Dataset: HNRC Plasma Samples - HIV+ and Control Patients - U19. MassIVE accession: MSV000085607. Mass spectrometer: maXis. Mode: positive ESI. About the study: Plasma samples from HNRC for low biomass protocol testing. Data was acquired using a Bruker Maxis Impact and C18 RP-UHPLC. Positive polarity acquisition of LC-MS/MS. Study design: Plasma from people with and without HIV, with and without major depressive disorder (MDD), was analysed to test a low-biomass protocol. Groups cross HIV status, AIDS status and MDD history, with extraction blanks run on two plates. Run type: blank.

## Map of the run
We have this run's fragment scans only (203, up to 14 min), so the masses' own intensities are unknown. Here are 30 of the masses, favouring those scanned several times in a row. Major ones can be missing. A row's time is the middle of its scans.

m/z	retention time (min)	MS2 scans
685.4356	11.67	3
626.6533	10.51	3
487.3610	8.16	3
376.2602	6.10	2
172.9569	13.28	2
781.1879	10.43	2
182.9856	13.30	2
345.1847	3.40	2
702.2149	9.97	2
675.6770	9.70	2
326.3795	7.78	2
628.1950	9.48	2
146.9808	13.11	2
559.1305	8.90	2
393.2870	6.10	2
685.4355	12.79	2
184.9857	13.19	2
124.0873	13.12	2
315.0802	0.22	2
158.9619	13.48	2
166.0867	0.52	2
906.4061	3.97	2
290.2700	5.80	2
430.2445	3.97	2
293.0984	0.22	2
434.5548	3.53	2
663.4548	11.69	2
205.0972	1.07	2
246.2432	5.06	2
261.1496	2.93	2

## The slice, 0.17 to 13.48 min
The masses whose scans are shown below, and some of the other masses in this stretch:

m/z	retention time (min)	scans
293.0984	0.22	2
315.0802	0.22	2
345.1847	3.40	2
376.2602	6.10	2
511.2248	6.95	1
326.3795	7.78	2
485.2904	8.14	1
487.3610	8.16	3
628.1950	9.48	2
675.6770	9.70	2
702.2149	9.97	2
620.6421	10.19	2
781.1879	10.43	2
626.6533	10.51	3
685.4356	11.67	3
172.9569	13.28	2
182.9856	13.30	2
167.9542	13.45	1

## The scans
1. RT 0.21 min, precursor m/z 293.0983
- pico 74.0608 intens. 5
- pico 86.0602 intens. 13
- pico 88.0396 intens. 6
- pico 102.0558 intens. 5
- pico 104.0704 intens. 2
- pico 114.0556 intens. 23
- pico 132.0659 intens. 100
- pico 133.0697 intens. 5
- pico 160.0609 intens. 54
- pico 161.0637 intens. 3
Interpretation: Neutral formula C10H16N2O8 ([M+H]+); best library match EDTA, SMILES O=C(O)CN(CCN(CC(=O)O)CC(=O)O)CC(=O)O.
Peaks:
  74.0608 C3H8NO+
  86.0602 C4H8NO+
  88.0396 C3H6NO2+
  102.0558 C4H8NO2+
  104.0704 C4H10NO2+
  114.0556 C5H8NO2+
  132.0659 C5H10NO3+
  160.0609 C6H10NO4+ (piece *CCN(CC(=O)O)CC(=O)O)

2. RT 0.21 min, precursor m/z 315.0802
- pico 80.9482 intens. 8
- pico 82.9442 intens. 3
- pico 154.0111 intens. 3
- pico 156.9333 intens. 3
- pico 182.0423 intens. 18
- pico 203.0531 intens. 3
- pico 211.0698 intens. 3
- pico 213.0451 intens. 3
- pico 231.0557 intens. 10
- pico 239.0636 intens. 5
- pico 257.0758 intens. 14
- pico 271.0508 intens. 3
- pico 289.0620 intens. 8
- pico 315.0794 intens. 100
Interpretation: Appears at about the same time as scan 1, and together they fit one molecule, C10H16N2O8, as [M+H]+ there and [M+Na]+ here. Tentatively EDTA, O=C(O)CN(CCN(CC(=O)O)CC(=O)O)CC(=O)O (C10H16N2O8, [M+Na]+). (p = 0.58).
Structure candidates for C10H16N2O8 [M+Na]+, most likely first:
  EDTA, O=C(O)CN(CCN(CC(=O)O)CC(=O)O)CC(=O)O, p=0.58
  something else, p=0.42
Peaks:
  154.0111 C4H5NNaO4+
  182.0423 C6H9NNaO4+
  211.0698 C7H12N2NaO4+
  239.0636 C8H12N2NaO5+ (C2H4O3 lost)
  315.0794 C10H16N2NaO8+ (precursor)

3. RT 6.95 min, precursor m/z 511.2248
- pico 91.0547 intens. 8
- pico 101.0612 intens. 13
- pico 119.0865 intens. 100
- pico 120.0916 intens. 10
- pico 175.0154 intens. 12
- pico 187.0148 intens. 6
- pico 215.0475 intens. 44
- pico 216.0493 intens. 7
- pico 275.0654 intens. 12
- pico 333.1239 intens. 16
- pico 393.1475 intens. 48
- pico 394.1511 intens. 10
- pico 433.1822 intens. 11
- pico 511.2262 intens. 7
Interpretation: Best ion formula, uncertain: C29H36O6P+. (p = 0.78).
Structure candidates for C29H35O6P [M+H]+, most likely first:
  CC(C)(c1ccccc1)c1ccc(OP2(=O)OCC(CO)(CO)CO2)c(C(C)(C)c2ccccc2)c1 (in silico), p=0.10
  something else, p=0.90
Peaks:
  91.0547 C7H7+
  101.0612 C5H9O2+
  119.0865 C9H11+
  175.0154 C6H8O4P+
  187.0148 C7H8O4P+
  215.0475 C9H12O4P+
  333.1239 C18H22O4P+
  433.1822 C23H30O6P+ (C6H6 lost)
  511.2262 C29H36O6P+ (precursor)

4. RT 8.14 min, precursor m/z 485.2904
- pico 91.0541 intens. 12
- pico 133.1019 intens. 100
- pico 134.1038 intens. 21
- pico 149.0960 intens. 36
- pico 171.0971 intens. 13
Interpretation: Tentatively CCCc1ccc(C2OC(C(O)CO)C3OC(c4ccc(CCC)cc4)OC(CCC)C3O2)cc1 (C29H40O6, [M+H]+). (p = 0.59). Likely class: Benzene and substituted derivatives.
Structure candidates for C29H40O6 [M+H]+, most likely first:
  CCCc1ccc(C2OC(C(O)CO)C3OC(c4ccc(CCC)cc4)OC(CCC)C3O2)cc1, p=0.59
  something else, p=0.41
Peaks:
  91.0541 C7H7+
  133.1019 C10H13+
  149.0960 C10H13O+

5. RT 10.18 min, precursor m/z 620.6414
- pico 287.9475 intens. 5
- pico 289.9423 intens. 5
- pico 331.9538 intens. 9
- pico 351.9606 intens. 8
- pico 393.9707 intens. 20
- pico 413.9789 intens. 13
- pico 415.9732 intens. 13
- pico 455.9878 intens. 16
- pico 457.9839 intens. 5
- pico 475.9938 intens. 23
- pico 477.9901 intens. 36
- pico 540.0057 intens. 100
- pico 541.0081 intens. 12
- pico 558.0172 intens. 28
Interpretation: Likely inorganic or metal-containing ion. A better scan would help confirm this. (p = 0.68)

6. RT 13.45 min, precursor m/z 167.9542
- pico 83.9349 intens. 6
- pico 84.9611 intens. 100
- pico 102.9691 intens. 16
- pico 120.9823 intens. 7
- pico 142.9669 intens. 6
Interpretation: Likely inorganic or metal-containing ion. (p = 0.80)

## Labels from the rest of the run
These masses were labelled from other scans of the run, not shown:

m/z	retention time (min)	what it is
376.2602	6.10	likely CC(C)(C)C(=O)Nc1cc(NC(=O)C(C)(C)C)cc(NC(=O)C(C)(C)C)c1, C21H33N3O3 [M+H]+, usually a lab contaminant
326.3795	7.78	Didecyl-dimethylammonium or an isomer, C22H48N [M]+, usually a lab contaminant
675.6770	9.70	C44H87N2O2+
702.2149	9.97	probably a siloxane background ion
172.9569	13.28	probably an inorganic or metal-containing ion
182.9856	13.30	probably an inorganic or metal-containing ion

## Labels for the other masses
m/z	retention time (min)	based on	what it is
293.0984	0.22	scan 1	putatively EDTA, C10H16N2O8 [M+H]+, usually a lab contaminant
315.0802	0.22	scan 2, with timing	probably [M+Na]+ of the molecule that gives 293.0984 (putatively EDTA), usually a lab contaminant
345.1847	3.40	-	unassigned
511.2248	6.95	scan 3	tentatively C29H36O6P+
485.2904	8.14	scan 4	tentatively CCCc1ccc(C2OC(C(O)CO)C3OC(c4ccc(CCC)cc4)OC(CCC)C3O2)cc1, C29H40O6 [M+H]+
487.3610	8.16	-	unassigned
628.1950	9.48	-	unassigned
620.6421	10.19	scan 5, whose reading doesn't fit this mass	unassigned
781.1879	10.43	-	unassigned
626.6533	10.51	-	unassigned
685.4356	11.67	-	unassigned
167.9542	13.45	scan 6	probably an inorganic or metal-containing ion

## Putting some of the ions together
- At 0.22 min, 2 masses probably come from one molecule, putatively EDTA (C10H16N2O8), usually a lab contaminant: 293.0984 [M+H]+ and 315.0802 [M+Na]+.